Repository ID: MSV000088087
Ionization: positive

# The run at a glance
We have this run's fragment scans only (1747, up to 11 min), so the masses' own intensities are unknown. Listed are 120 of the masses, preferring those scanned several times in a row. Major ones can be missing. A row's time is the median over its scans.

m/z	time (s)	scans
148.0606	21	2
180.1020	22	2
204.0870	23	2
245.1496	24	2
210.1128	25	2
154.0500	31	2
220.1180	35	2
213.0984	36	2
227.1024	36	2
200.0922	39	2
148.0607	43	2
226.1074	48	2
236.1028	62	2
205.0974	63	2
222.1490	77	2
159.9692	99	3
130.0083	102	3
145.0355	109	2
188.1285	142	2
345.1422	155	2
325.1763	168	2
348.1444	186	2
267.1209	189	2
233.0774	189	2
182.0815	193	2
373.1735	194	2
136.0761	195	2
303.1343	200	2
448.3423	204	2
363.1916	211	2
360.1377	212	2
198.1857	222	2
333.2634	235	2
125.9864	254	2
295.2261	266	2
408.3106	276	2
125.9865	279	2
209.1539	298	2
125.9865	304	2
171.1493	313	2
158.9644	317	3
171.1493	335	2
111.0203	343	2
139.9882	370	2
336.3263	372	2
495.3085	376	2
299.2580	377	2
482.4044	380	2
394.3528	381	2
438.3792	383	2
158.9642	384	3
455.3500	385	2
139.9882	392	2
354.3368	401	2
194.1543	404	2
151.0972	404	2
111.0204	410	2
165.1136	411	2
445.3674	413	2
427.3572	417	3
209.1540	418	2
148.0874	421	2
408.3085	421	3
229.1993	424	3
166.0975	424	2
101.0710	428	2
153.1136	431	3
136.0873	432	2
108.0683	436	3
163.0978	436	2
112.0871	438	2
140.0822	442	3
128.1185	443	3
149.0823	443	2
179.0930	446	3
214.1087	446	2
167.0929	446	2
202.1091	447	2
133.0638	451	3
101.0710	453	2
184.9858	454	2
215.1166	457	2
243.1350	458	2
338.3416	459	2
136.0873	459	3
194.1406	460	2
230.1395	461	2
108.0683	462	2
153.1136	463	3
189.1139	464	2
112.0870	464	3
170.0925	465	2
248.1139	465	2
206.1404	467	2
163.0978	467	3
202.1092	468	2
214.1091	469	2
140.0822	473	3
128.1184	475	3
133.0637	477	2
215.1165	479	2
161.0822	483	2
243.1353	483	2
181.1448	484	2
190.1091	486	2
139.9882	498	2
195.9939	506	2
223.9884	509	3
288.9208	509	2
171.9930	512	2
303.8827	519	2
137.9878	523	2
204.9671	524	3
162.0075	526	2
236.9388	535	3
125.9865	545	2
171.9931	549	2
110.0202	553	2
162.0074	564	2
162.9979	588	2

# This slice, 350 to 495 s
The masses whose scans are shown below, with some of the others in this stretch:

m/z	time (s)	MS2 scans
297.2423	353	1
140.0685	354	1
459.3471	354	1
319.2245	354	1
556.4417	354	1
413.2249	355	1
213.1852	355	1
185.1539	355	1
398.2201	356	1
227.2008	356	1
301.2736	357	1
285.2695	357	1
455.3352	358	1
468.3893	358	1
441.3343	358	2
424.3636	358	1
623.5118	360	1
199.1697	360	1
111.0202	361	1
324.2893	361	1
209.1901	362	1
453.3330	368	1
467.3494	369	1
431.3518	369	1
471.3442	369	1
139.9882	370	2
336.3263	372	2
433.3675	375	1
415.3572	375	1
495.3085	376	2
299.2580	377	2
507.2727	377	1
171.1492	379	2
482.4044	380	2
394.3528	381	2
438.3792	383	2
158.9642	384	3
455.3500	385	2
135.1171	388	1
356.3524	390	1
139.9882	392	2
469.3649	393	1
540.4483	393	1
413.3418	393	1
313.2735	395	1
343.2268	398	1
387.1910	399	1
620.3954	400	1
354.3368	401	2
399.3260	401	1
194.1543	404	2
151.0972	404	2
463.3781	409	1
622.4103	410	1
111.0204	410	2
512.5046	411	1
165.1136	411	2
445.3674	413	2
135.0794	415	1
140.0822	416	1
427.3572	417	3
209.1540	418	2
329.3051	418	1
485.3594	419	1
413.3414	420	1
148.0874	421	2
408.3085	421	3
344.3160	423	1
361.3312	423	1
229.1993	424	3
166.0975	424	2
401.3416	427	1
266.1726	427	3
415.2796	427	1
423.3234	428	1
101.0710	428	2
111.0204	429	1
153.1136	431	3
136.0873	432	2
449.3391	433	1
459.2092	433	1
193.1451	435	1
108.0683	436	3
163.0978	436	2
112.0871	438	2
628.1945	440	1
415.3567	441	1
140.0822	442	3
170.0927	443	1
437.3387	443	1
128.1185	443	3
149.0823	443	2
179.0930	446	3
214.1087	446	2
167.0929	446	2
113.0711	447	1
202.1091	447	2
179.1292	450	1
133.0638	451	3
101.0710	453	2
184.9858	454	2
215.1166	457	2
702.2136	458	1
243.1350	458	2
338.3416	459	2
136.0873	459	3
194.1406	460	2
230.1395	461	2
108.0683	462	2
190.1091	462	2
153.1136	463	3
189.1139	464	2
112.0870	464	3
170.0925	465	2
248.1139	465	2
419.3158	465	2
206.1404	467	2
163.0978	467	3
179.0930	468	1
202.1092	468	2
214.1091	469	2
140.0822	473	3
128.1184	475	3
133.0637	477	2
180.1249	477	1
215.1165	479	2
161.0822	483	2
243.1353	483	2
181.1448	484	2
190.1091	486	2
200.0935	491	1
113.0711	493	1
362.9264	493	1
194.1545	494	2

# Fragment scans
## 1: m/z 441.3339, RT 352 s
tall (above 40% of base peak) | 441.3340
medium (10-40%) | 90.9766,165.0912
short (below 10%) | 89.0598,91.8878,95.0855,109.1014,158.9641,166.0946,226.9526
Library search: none. No confident formula. Small ions: 109.1014 C8H13+, 95.0855 C7H11+, 89.0598 C4H9O2+.

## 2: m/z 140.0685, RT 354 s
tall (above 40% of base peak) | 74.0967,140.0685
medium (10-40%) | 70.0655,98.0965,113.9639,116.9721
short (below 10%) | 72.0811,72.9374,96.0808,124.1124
Ion formula probably C5H11NNaO2+. The call may need more than this one scan.

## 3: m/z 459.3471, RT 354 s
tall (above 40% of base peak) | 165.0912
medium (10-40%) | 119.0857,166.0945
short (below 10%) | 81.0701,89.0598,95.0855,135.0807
Ion formula probably C29H47O4+.
Annotated peaks:
- 81.0701 C6H9+
- 95.0855 C7H11+
- 119.0857 C9H11+
- 135.0807 C9H11O+
- 165.0912 C10H13O2+

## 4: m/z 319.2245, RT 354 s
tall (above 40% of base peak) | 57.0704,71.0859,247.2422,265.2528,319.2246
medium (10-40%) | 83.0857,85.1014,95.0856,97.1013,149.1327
Ion formula probably C18H32NaO3+.
Annotated peaks:
- 57.0704 C4H9+
- 71.0859 C5H11+
- 83.0857 C6H11+
- 85.1014 C6H13+
- 95.0856 C7H11+
- 97.1013 C7H13+
- 149.1327 C11H17+ (C7H15NaO3 lost)
- 319.2246 C18H32NaO3+ (precursor)

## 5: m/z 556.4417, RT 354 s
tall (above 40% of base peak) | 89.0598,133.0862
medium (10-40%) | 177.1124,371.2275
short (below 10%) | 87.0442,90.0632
Likely Octaethylene glycol monododecyl ether, CCCCCCCCCCCCOCCOCCOCCOCCOCCOCCOCCOCCO or a close isomer (C28H58O9, [M+NH4]+). Class: Organooxygen compounds.
Annotated peaks:
- 87.0442 C4H7O2+
- 89.0598 C4H9O2+
- 133.0862 C6H13O3+
- 177.1124 C8H17O4+
- 371.2275 C16H35O9+ (C12H27N lost)

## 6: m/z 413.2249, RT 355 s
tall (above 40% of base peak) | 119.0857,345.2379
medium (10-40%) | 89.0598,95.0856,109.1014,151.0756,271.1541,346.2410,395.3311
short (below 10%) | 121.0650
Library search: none. No confident formula. Small ions: 151.0756 C9H11O2+, 121.0650 C8H9O+, 119.0857 C9H11+, 109.1014 C8H13+, 95.0856 C7H11+, 89.0598 C4H9O2+.

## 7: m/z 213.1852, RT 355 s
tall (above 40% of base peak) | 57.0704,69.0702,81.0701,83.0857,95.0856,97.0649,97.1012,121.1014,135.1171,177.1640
The ion is C13H25O2+.
Ranked candidates:
- 13-Hydroxytridecanoic acid, O=C(O)CCCCCCCCCCCCO as [M+H-H2O]+: 0.04
- delta-Tridecalactone, CCCCCCCCC1CCCC(=O)O1 as [M+H]+: 0.04
- 8-hydroxytridecanoic acid, CCCCCC(O)CCCCCCC(=O)O as [M+H-H2O]+: 0.03
- not listed: 0.89
Annotated peaks:
- 57.0704 C4H9+ (C9H16O2 lost)
- 69.0702 C5H9+ (C8H16O2 lost)
- 81.0701 C6H9+ (C7H16O2 lost)
- 83.0857 C6H11+ (C7H14O2 lost)
- 95.0856 C7H11+ (C6H14O2 lost)
- 97.0649 C6H9O+ (C7H16O lost)
- 97.1012 C7H13+ (C6H12O2 lost)
- 135.1171 C10H15+
- 177.1640 C13H21+ (2 H2O lost)

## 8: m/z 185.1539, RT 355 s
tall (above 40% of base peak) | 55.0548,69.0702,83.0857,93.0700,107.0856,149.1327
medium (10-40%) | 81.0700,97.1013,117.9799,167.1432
The ion is C11H21O2+.
Annotated peaks:
- 55.0548 C4H7+ (C7H14O2 lost)
- 69.0702 C5H9+ (C6H12O2 lost)
- 81.0700 C6H9+ (C5H12O2 lost)
- 83.0857 C6H11+ (C5H10O2 lost)
- 93.0700 C7H9+
- 97.1013 C7H13+ (C4H8O2 lost)
- 107.0856 C8H11+
- 149.1327 C11H17+ (2 H2O lost)
- 167.1432 C11H19O+ (H2O lost)

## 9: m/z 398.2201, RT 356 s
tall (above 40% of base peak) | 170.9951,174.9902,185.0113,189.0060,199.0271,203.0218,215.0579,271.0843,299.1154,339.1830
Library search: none. No confident formula.

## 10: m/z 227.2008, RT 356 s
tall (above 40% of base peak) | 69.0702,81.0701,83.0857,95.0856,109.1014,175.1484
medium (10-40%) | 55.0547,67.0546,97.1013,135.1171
C14H27O2+; most likely C14H26O2 as [M+H]+. No structure assigned.
Annotated peaks:
- 55.0547 C4H7+ (C10H20O2 lost)
- 67.0546 C5H7+ (C9H20O2 lost)
- 69.0702 C5H9+ (C9H18O2 lost)
- 81.0701 C6H9+ (C8H18O2 lost)
- 83.0857 C6H11+ (C8H16O2 lost)
- 95.0856 C7H11+ (C7H16O2 lost)
- 97.1013 C7H13+ (C7H14O2 lost)
- 109.1014 C8H13+ (C6H14O2 lost)
- 175.1484 C13H19+

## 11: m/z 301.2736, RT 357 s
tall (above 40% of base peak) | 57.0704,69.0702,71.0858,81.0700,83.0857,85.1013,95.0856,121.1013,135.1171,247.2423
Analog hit: 16-hydroxypalmitic acid | O=C(O)CCCCCCCCCCCCCCCO | [M+H]+ | delta +28.0313 | +C2H4. 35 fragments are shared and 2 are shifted. So [M+H]+ of C18H36O3. Probably C2H4 more (chain two carbons longer, or two methyls); the site is not known.
Annotated peaks:
- 57.0704 C4H9+
- 69.0702 C5H9+
- 71.0858 C5H11+
- 81.0700 C6H9+
- 83.0857 C6H11+
- 85.1013 C6H13+
- 95.0856 C7H11+
- 121.1013 C9H13+
- 135.1171 C10H15+
- 247.2423 C18H31+ (3 H2O lost)

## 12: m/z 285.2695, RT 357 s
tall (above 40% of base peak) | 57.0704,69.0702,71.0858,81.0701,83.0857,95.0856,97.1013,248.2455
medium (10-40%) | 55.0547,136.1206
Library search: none. No confident formula. Small ions: 83.0857 C6H11+, 81.0701 C6H9+, 71.0858 C5H11+, 69.0702 C5H9+, 57.0704 C4H9+, 55.0547 C4H7+.

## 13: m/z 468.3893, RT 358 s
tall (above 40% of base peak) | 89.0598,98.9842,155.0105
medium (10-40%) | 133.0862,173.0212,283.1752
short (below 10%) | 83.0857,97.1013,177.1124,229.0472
C24H54NO7+; most likely C24H50O7 as [M+NH4]+. No structure assigned. Much of the strong signal is not assigned to this ion.

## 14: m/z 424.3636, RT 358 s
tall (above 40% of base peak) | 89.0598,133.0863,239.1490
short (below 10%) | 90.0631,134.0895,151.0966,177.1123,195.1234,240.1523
Likely Laureth-5, CCCCCCCCCCCCOCCOCCOCCOCCOCCO or a close isomer (C22H46O6, [M+NH4]+).
Ranked candidates for C22H46O6 [M+NH4]+:
- Laureth-5, CCCCCCCCCCCCOCCOCCOCCOCCOCCO: 0.49
- CCCCCCCCCCC(C)OCCOCCOCCOCCOCCO: 0.17
- CCCCCCCCCC(CC)OCCOCCOCCOCCOCCO: 0.09
- CCCCCCCC(CCCC)OCCOCCOCCOCCOCCO: 0.04
- not listed: 0.21
Annotated peaks:
- 151.0966 C6H15O4+
- 195.1234 C8H19O5+
- 239.1490 C10H23O6+ (C12H27N lost)

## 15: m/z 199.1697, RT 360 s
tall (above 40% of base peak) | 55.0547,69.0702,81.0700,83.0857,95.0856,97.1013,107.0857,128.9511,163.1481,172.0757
The ion is C12H23O2+.
Annotated peaks:
- 55.0547 C4H7+ (C8H16O2 lost)
- 69.0702 C5H9+ (C7H14O2 lost)
- 81.0700 C6H9+ (C6H14O2 lost)
- 83.0857 C6H11+ (C6H12O2 lost)
- 95.0856 C7H11+ (C5H12O2 lost)
- 97.1013 C7H13+ (C5H10O2 lost)
- 107.0857 C8H11+
- 163.1481 C12H19+ (2 H2O lost)

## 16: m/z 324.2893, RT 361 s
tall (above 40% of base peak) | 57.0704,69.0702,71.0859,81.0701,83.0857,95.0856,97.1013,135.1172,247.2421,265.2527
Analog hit: FA 18:1 amide | [M+H]+ | delta +42.0106 | +C2H2O. 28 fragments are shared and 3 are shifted. That gives C20H37NO2 ([M+H]+). Treat the relationship as a lead only.
Annotated peaks:
- 57.0704 C4H9+
- 69.0702 C5H9+
- 71.0859 C5H11+
- 81.0701 C6H9+
- 83.0857 C6H11+
- 95.0856 C7H11+
- 97.1013 C7H13+
- 135.1172 C10H15+ (C10H23NO2 lost)
- 247.2421 C18H31+ (C2H7NO2 lost)
- 265.2527 C18H33O+ (C2H5NO lost)

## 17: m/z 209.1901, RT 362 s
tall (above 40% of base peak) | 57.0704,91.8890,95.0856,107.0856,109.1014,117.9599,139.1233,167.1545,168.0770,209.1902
The ion is C14H25O+.
Annotated peaks:
- 57.0704 C4H9+ (C10H16O lost)
- 95.0856 C7H11+ (C7H14O lost)
- 107.0856 C8H11+ (C6H14O lost)
- 109.1014 C8H13+ (C6H12O lost)
- 209.1902 C14H25O+ (precursor)

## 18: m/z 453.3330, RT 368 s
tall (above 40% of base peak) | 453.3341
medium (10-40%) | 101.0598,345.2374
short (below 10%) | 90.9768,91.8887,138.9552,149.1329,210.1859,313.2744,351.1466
The ion is C28H46NaO3+. Another ion of the same compound would help confirm this.

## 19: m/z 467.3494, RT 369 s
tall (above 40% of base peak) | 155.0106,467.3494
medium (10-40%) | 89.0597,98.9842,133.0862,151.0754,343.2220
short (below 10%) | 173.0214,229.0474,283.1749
C29H48NaO3+; most likely C29H48O3 as [M+Na]+. No structure assigned. Another ion of the same compound would help confirm this.
Annotated peaks:
- 151.0754 C9H11O2+
- 173.0214 C8H6NaO3+
- 467.3494 C29H48NaO3+ (precursor)

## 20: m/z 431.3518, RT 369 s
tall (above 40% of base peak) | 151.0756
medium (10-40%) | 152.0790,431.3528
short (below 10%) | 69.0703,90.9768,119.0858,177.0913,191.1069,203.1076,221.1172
The ion is C28H47O3+.
Annotated peaks:
- 69.0703 C5H9+
- 119.0858 C9H11+
- 151.0756 C9H11O2+
- 177.0913 C11H13O2+
- 191.1069 C12H15O2+
- 203.1076 C13H15O2+
- 221.1172 C13H17O3+
- 431.3528 C28H47O3+ (precursor)

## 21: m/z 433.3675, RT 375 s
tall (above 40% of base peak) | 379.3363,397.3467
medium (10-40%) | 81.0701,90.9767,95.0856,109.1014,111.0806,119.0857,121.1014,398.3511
C28H49O3+; most likely C28H48O3 as [M+H]+. No structure assigned.
Annotated peaks:
- 81.0701 C6H9+
- 95.0856 C7H11+
- 109.1014 C8H13+
- 111.0806 C7H11O+
- 119.0857 C9H11+
- 121.1014 C9H13+
- 379.3363 C28H43+ (3 H2O lost)
- 397.3467 C28H45O+ (2 H2O lost)

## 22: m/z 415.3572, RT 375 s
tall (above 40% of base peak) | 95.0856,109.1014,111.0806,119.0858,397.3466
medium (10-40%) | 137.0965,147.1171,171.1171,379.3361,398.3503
Appears at about the same time as scan 21, and the two masses fit one molecule, C28H48O3, as [M+H]+ there and [M+H-H2O]+ here. The ion is then C28H47O2+.
Annotated peaks:
- 95.0856 C7H11+
- 109.1014 C8H13+
- 111.0806 C7H11O+
- 119.0858 C9H11+
- 137.0965 C9H13O+
- 147.1171 C11H15+
- 171.1171 C13H15+
- 379.3361 C28H43+ (2 H2O lost)
- 397.3466 C28H45O+ (H2O lost)

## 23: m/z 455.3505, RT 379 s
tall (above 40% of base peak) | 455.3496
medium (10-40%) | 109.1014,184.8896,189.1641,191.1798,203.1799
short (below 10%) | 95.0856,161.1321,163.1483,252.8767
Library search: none. No confident formula. Small ions: 163.1483 C12H19+, 109.1014 C8H13+, 95.0856 C7H11+.

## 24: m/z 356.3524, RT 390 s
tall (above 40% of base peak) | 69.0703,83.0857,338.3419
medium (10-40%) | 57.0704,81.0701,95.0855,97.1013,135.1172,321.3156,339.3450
The ion is C22H46NO2+.
Annotated peaks:
- 57.0704 C4H9+
- 69.0703 C5H9+
- 81.0701 C6H9+
- 83.0857 C6H11+
- 95.0855 C7H11+
- 97.1013 C7H13+
- 135.1172 C10H15+
- 321.3156 C22H41O+ (H2O + NH3 lost)
- 338.3419 C22H44NO+ (H2O lost)

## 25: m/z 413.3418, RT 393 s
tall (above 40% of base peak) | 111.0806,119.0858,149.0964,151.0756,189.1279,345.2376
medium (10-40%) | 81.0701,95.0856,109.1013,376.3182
The ion is C28H45O2+. A better scan would help confirm this.
Ranked candidates for C28H44O2 [M+H]+:
- CC(C)=CCCC(C)CCCC(C)=CCCC1(C)CCc2cc(O)c(C)c(C)c2O1: 0.12
- CC(=CCCC1(C)CCc2c(C)c(O)cc(C)c2O1)CCC=C(C)CCCC(C)C: 0.08
- not listed: 0.80
Annotated peaks:
- 81.0701 C6H9+
- 95.0856 C7H11+
- 109.1013 C8H13+
- 111.0806 C7H11O+
- 119.0858 C9H11+
- 149.0964 C10H13O+
- 151.0756 C9H11O2+
- 189.1279 C13H17O+

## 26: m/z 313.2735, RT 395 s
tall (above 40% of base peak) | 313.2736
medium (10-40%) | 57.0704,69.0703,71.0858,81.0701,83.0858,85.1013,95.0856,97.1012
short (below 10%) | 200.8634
The ion is C19H37O3+.
Annotated peaks:
- 57.0704 C4H9+
- 69.0703 C5H9+
- 71.0858 C5H11+
- 81.0701 C6H9+
- 83.0858 C6H11+
- 85.1013 C6H13+
- 95.0856 C7H11+
- 97.1012 C7H13+
- 313.2736 C19H37O3+ (precursor)

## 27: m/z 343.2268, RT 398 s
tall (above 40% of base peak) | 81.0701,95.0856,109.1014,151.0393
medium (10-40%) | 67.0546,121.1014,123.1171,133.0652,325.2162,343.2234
C22H30O3, [M+H]+: 2-Hydroxy-6-[(8Z,11Z)-8,11,14-pentadecatrien-1-yl]benzoic acid or an isomer (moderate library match). C(CCCCCCC=CCC=CCC=C)c1cccc(O)c1C(=O)O Chain isomers are possible.
Annotated peaks:
- 81.0701 C6H9+
- 95.0856 C7H11+
- 109.1014 C8H13+
- 121.1014 C9H13+
- 123.1171 C9H15+
- 133.0652 C9H9O+
- 151.0393 C8H7O3+ (C14H24 lost)
- 325.2162 C22H29O2+ (H2O lost)
- 343.2234 C22H31O3+ (precursor)

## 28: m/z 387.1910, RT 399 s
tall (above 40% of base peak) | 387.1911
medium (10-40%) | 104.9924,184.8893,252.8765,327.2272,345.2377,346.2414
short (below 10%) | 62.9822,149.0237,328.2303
Elutes with scan 27, and together they fit one molecule, C22H30O3, as [M+H]+ there and [M+2Na-H]+ here. Going by this scan only: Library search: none. No confident formula.

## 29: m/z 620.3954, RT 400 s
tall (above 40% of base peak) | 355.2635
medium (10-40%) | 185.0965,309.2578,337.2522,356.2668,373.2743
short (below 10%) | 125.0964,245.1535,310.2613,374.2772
C38H54NO6+; most likely C38H50O6 as [M+NH4]+. No structure assigned.
Ranked candidates for C38H50O6 [M+NH4]+:
- COc1ccc2cc(C(C)C(=O)OC3CCC4(C)C(CCC5C4CC(=O)C4(C)C(C(C)CCC(=O)O)CCC54)C3)ccc2c1 (in silico): 0.21
- not listed: 0.79
Annotated peaks:
- 125.0964 C8H13O+
- 185.0965 C13H13O+
- 245.1535 C16H21O2+
- 309.2578 C23H33+
- 337.2522 C24H33O+
- 355.2635 C24H35O2+
- 373.2743 C24H37O3+

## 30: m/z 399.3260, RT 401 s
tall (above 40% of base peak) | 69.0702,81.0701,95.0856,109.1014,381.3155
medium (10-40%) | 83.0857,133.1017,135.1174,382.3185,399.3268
The ion is C27H43O2+.
Ranked candidates for C27H46O4 [M+H-2H2O]+:
- CC(CCCC(C)(C)O)C1CCC2C3CC(=O)C4(O)CC(O)CCC4(C)C3CCC12C: 0.06
- CC(CCCC(C)(C)O)C1CCC2C3CC(=O)C4C(O)C(O)CCC4(C)C3CCC12C: 0.05
- not listed: 0.89
Annotated peaks:
- 69.0702 C5H9+
- 81.0701 C6H9+
- 83.0857 C6H11+
- 95.0856 C7H11+
- 109.1014 C8H13+
- 133.1017 C10H13+
- 135.1174 C10H15+
- 381.3155 C27H41O+ (H2O lost)
- 399.3268 C27H43O2+ (precursor)

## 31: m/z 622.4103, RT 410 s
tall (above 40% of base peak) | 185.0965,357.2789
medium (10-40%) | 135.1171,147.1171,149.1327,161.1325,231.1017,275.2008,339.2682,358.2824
C38H56NO6+; most likely C38H52O6 as [M+NH4]+. No structure assigned.
Ranked candidates for C38H52O6 [M+NH4]+:
- COc1ccc2cc(C(C)C(=O)OC3CCC4(C)C(C3)CC(O)C3C4CCC4(C)C(C(C)CCC(=O)O)CCC34)ccc2c1 (in silico): 0.09
- COc1ccc2cc(C(C)C(=O)OC3CCC4(C)C(CCC5C4CC(O)C4(C)C(C(C)CCC(=O)O)CCC54)C3)ccc2c1 (in silico): 0.03
- not listed: 0.88
Annotated peaks:
- 135.1171 C10H15+
- 147.1171 C11H15+
- 149.1327 C11H17+
- 161.1325 C12H17+
- 185.0965 C13H13O+
- 231.1017 C14H15O3+
- 275.2008 C18H27O2+
- 339.2682 C24H35O+
- 357.2789 C24H37O2+

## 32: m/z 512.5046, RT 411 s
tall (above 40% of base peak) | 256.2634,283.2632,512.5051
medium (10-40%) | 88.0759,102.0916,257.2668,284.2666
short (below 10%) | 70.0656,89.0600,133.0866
The ion is C32H66NO3+.
Annotated peaks:
- 70.0656 C4H8N+
- 88.0759 C4H10NO+
- 102.0916 C5H12NO+
- 256.2634 C16H34NO+
- 283.2632 C18H35O2+
- 512.5051 C32H66NO3+ (precursor)

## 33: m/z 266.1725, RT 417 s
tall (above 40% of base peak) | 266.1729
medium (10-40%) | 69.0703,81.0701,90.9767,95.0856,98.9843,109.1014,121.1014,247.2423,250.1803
The ion is C13H25NNaO3+. Another ion of the same compound would help confirm this.
Annotated peaks:
- 69.0703 C5H9+ (C8H16NNaO3 lost)
- 81.0701 C6H9+ (C7H16NNaO3 lost)
- 95.0856 C7H11+ (C6H14NNaO3 lost)
- 109.1014 C8H13+ (C5H12NNaO3 lost)
- 121.1014 C9H13+
- 266.1729 C13H25NNaO3+ (precursor)

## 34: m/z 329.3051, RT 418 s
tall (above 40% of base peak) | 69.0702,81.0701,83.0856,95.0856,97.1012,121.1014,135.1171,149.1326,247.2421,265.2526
C20H41O3+; most likely C20H40O3 as [M+H]+. No structure assigned.
Ranked candidates for C20H40O3 [M+H]+:
- ethyl 12-hydroxyoctadecanoate, CCCCCCC(O)CCCCCCCCCCC(=O)OCC: 0.06
- ethyl 10-hydroxyoctadecanoate, CCCCCCCCC(O)CCCCCCCCC(=O)OCC: 0.06
- ethyl 9-hydroxyoctadecanoate, CCCCCCCCCC(O)CCCCCCCC(=O)OCC: 0.04
- ethyl 7-hydroxyoctadecanoate, CCCCCCCCCCCC(O)CCCCCC(=O)OCC: 0.03
- not listed: 0.81
Annotated peaks:
- 69.0702 C5H9+
- 81.0701 C6H9+
- 83.0856 C6H11+
- 95.0856 C7H11+
- 97.1012 C7H13+
- 121.1014 C9H13+
- 135.1171 C10H15+
- 149.1326 C11H17+
- 247.2421 C18H31+
- 265.2526 C18H33O+

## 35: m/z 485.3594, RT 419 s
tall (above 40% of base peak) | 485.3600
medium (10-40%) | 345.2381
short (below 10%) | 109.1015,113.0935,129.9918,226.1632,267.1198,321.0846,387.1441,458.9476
The ion is C29H50NaO4+. Another ion of the same compound would help confirm this.

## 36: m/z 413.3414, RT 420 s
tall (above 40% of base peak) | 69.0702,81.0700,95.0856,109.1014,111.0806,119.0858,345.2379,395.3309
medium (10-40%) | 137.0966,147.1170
C28H45O2+; most likely C28H44O2 as [M+H]+. No structure assigned.
Annotated peaks:
- 69.0702 C5H9+
- 81.0700 C6H9+
- 95.0856 C7H11+
- 109.1014 C8H13+
- 111.0806 C7H11O+
- 119.0858 C9H11+
- 137.0966 C9H13O+
- 147.1170 C11H15+
- 395.3309 C28H43O+ (H2O lost)

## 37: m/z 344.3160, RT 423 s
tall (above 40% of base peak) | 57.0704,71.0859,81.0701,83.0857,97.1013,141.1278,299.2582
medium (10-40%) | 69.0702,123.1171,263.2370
The ion is C20H42NO3+.
Annotated peaks:
- 57.0704 C4H9+
- 69.0702 C5H9+
- 71.0859 C5H11+
- 81.0701 C6H9+
- 83.0857 C6H11+
- 97.1013 C7H13+
- 123.1171 C9H15+
- 141.1278 C9H17O+
- 263.2370 C18H31O+
- 299.2582 C18H35O3+ (C2H7N lost)

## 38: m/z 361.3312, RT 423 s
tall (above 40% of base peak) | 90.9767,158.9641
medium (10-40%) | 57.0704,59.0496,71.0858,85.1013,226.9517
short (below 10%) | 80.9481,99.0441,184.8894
Ion formula probably C21H45O4+. Much of the strong signal is not assigned to this ion.

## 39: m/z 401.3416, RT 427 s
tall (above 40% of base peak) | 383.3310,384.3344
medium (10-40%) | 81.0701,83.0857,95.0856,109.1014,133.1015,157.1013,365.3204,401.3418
C27H45O2+; most likely C27H44O2 as [M+H]+. No structure assigned.
Ranked candidates for C27H44O2 [M+H]+:
- cholesta-5,7-dien-3beta,25-diol, CC(CCCC(C)(C)O)C1CCC2C3=CC=C4CC(O)CCC4(C)C3CCC21C: 0.05
- alfacalcidol, C=C1C(=CC=C2CCCC3(C)C2CCC3C(C)CCCC(C)C)CC(O)CC1O: 0.04
- CC(C)CCCC(C)C1CCC2C3=C(C(=O)CC21C)C1(C)CCC(O)CC1CC3: 0.04
- not listed: 0.87
Annotated peaks:
- 81.0701 C6H9+
- 83.0857 C6H11+
- 95.0856 C7H11+
- 109.1014 C8H13+
- 133.1015 C10H13+
- 157.1013 C12H13+
- 365.3204 C27H41+ (2 H2O lost)
- 383.3310 C27H43O+ (H2O lost)
- 401.3418 C27H45O2+ (precursor)

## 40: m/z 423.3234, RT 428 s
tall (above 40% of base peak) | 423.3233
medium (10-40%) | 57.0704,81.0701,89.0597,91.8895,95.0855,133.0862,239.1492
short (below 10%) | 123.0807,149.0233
Comes out with scan 39, and the two masses fit one molecule, C27H44O2, as [M+H]+ there and [M+Na]+ here. That would make the ion C27H44NaO2+.

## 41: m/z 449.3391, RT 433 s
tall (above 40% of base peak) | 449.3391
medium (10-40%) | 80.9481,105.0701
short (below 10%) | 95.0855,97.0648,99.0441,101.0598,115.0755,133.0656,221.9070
C29H46NaO2+; most likely C29H46O2 as [M+Na]+. No structure assigned. Another ion of the same compound would help confirm this.
Annotated peaks:
- 95.0855 C7H11+
- 97.0648 C6H9O+
- 99.0441 C5H7O2+
- 101.0598 C5H9O2+
- 105.0701 C8H9+
- 115.0755 C6H11O2+
- 133.0656 C9H9O+
- 449.3391 C29H46NaO2+ (precursor)

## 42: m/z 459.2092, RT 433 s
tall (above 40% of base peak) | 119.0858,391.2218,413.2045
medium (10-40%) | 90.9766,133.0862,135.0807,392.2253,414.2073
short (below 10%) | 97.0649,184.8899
Ion formula probably C25H29F2N2O4+.
Annotated peaks:
- 97.0649 C6H9O+
- 119.0858 C9H11+
- 135.0807 C9H11O+
- 413.2045 C24H27F2N2O2+ (CH2O2 lost)

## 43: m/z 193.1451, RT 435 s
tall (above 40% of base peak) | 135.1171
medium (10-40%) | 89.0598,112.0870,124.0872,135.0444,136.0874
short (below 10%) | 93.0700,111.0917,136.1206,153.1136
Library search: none. Tentative formulas, best first: C10H17N4+, score 0.33. Small ions: 153.1136 C7H13N4+, 136.0874 C7H10N3+, 135.1171 C10H15+, 124.0872 C6H10N3+, 112.0870 C5H10N3+, 111.0917 C6H11N2+, 89.0598 C4H9O2+.

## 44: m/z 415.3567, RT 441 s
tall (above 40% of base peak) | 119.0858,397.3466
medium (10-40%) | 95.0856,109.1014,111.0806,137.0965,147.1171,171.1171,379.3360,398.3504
The ion is C28H47O2+.
Annotated peaks:
- 95.0856 C7H11+
- 109.1014 C8H13+
- 111.0806 C7H11O+
- 119.0858 C9H11+
- 137.0965 C9H13O+
- 147.1171 C11H15+
- 171.1171 C13H15+
- 379.3360 C28H43+ (2 H2O lost)
- 397.3466 C28H45O+ (H2O lost)

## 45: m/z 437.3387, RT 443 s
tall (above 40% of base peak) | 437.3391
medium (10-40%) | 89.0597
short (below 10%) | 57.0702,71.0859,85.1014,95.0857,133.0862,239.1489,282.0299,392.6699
The ion is C28H46NaO2+. Another ion of the same compound would help confirm this.

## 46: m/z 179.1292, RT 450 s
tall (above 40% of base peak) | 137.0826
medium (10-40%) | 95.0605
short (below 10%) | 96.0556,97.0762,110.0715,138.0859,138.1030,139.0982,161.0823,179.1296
The ion is C9H15N4+.
Annotated peaks:
- 95.0605 C5H7N2+ (C4H8N2 lost)
- 96.0556 C4H6N3+ (C5H9N lost)
- 97.0762 C5H9N2+ (C4H6N2 lost)
- 110.0715 C5H8N3+ (C4H7N lost)
- 137.0826 C6H9N4+ (C3H6 lost)
- 138.1030 C7H12N3+ (C2H3N lost)
- 139.0982 C6H11N4+ (C3H4 lost)
- 179.1296 C9H15N4+ (precursor)

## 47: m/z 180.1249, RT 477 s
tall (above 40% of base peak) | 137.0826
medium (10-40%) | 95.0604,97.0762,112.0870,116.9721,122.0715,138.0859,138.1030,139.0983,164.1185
Ion formula probably C8H14N5+.
Annotated peaks:
- 95.0604 C5H7N2+ (C3H7N3 lost)
- 97.0762 C5H9N2+ (C3H5N3 lost)
- 112.0870 C5H10N3+ (C3H4N2 lost)
- 122.0715 C6H8N3+ (C2H6N2 lost)
- 137.0826 C6H9N4+ (C2H5N lost)
- 138.1030 C7H12N3+ (CH2N2 lost)
- 139.0983 C6H11N4+ (C2H3N lost)

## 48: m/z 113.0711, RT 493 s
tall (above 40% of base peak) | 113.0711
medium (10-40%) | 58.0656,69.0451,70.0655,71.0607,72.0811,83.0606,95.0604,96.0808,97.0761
C5H9N2O+; most likely C5H8N2O as [M+H]+. No structure assigned.
Ranked candidates for C5H8N2O [M+H]+:
- OCCn1ccnc1: 0.28
- not listed: 0.72
Annotated peaks:
- 58.0656 C3H8N+ (C2HNO lost)
- 69.0451 C3H5N2+ (C2H4O lost)
- 70.0655 C4H8N+ (HNCO lost)
- 71.0607 C3H7N2+ (C2H2O lost)
- 83.0606 C4H7N2+ (CH2O lost)
- 95.0604 C5H7N2+ (H2O lost)
- 113.0711 C5H9N2O+ (precursor)

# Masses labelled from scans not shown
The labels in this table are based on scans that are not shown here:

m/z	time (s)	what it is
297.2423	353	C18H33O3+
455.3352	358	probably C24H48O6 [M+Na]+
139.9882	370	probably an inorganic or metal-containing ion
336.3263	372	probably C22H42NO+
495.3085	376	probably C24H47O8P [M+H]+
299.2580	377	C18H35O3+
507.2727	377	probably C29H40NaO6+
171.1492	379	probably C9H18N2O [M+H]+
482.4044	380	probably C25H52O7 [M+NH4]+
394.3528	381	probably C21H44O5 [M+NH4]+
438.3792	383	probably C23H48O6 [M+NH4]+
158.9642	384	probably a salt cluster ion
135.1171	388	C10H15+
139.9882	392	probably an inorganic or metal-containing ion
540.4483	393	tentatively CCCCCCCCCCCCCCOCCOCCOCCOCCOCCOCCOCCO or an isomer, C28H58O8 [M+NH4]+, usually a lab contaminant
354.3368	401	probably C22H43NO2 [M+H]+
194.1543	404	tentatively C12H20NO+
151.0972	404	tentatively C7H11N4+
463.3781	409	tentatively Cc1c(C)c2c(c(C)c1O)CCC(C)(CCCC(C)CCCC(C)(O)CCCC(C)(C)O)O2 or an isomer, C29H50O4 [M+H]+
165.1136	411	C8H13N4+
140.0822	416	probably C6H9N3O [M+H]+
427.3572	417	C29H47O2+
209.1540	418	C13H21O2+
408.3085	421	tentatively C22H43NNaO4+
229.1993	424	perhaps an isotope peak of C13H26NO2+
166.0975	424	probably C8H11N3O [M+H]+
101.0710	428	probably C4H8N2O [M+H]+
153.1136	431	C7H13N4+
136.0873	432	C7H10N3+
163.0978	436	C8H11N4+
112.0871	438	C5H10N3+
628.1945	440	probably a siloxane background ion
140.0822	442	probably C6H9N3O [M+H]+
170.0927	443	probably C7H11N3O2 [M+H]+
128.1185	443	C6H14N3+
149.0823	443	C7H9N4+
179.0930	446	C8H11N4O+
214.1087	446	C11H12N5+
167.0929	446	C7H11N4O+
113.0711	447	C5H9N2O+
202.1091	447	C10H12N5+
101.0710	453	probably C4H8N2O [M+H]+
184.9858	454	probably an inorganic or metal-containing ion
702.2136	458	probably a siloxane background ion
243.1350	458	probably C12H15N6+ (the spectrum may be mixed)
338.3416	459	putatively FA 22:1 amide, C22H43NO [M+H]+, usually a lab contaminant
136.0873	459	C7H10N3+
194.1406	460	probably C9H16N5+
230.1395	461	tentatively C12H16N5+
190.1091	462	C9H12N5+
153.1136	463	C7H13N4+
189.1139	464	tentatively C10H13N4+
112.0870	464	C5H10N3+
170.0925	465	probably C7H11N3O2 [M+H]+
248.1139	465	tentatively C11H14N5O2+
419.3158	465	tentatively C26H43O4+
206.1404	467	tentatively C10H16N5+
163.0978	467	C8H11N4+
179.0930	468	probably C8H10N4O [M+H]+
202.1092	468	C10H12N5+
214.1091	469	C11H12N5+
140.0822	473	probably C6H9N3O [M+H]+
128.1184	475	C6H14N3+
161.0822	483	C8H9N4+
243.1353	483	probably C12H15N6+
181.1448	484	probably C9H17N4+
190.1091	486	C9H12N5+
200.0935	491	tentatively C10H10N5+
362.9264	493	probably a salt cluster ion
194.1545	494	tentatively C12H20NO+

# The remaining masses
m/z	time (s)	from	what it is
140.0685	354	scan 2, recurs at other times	tentatively C5H11NNaO2+ (perhaps background, or a peak's tail)
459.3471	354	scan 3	tentatively C29H47O4+
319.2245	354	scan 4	tentatively C18H32NaO3+
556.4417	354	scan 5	likely Octaethylene glycol monododecyl ether or an isomer, C28H58O9 [M+NH4]+, usually a lab contaminant
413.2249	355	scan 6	unassigned
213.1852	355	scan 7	C13H25O2+
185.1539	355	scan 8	C11H21O2+
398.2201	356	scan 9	unassigned
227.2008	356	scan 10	probably C14H26O2 [M+H]+
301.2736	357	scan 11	probably C18H36O3 [M+H]+
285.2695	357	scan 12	unassigned
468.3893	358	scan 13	probably C24H50O7 [M+NH4]+ (the spectrum may be mixed), in a PEG-type series, so probably a contaminant
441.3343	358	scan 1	unassigned
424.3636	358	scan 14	likely Laureth-5 or an isomer, C22H46O6 [M+NH4]+, usually a lab contaminant
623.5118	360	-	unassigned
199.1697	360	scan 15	C12H23O2+
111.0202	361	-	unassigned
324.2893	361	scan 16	probably C20H37NO2 [M+H]+
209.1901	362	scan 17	C14H25O+
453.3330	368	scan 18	probably C28H46NaO3+
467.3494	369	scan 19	probably C29H48O3 [M+Na]+
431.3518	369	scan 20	C28H47O3+
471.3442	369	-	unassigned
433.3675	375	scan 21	probably C28H48O3 [M+H]+
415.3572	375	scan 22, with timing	probably [M+H-H2O]+ of the molecule that gives 433.3675 (C28H48O3)
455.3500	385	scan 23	unassigned
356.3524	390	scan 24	C22H46NO2+
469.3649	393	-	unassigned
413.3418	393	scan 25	probably C28H45O2+
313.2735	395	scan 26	C19H37O3+
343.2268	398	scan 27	tentatively 2-Hydroxy-6-[(8Z,11Z)-8,11,14-pentadecatrien-1-yl]benzoic acid or an isomer, C22H30O3 [M+H]+
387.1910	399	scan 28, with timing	probably [M+2Na-H]+ of the molecule that gives 343.2268 (C22H30O3)
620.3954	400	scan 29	probably C38H50O6 [M+NH4]+
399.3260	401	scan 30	C27H43O2+
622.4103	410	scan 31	probably C38H52O6 [M+NH4]+
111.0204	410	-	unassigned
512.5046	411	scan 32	C32H66NO3+
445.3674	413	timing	probably [M+H-H2O]+ of the molecule that gives 463.3781 (C29H50O4)
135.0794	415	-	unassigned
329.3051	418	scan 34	probably C20H40O3 [M+H]+
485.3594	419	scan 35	probably C29H50NaO4+
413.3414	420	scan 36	probably C28H44O2 [M+H]+
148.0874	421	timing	probably [M+H-H2O]+ of the molecule that gives 166.0975 (C8H11N3O)
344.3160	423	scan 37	C20H42NO3+
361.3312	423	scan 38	tentatively C21H45O4+ (the spectrum may be mixed)
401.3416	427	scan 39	probably C27H44O2 [M+H]+
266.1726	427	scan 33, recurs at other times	probably C13H25NNaO3+ (perhaps background, or a peak's tail)
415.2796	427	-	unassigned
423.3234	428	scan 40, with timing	probably [M+Na]+ of the molecule that gives 401.3416 (C27H44O2)
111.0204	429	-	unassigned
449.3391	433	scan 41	probably C29H46O2 [M+Na]+
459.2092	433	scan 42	tentatively C25H29F2N2O4+
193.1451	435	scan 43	unassigned
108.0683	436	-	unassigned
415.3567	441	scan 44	C28H47O2+
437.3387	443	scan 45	probably C28H46NaO2+
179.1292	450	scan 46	C9H15N4+
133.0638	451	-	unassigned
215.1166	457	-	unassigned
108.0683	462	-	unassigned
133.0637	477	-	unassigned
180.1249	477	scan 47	tentatively C8H14N5+
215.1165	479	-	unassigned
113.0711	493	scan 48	probably C5H8N2O [M+H]+

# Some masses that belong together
- At 375 s, 2 masses probably come from one molecule, C28H48O3: 433.3675 [M+H]+ and 415.3572 [M+H-H2O]+.
- At 398 s, 2 masses probably come from one molecule, tentatively 2-Hydroxy-6-[(8Z,11Z)-8,11,14-pentadecatrien-1-yl]benzoic acid or an isomer (C22H30O3): 343.2268 [M+H]+ and 387.1910 [M+2Na-H]+.
- At 409 s, 2 masses probably come from one molecule, tentatively Cc1c(C)c2c(c(C)c1O)CCC(C)(CCCC(C)CCCC(C)(O)CCCC(C)(C)O)O2 or an isomer (C29H50O4): 463.3781 [M+H]+ and 445.3674 [M+H-H2O]+.
- At 424 s, 2 masses probably come from one molecule, C8H11N3O: 166.0975 [M+H]+ and 148.0874 [M+H-H2O]+.
- At 427 s, 2 masses probably come from one molecule, C27H44O2: 401.3416 [M+H]+ and 423.3234 [M+Na]+.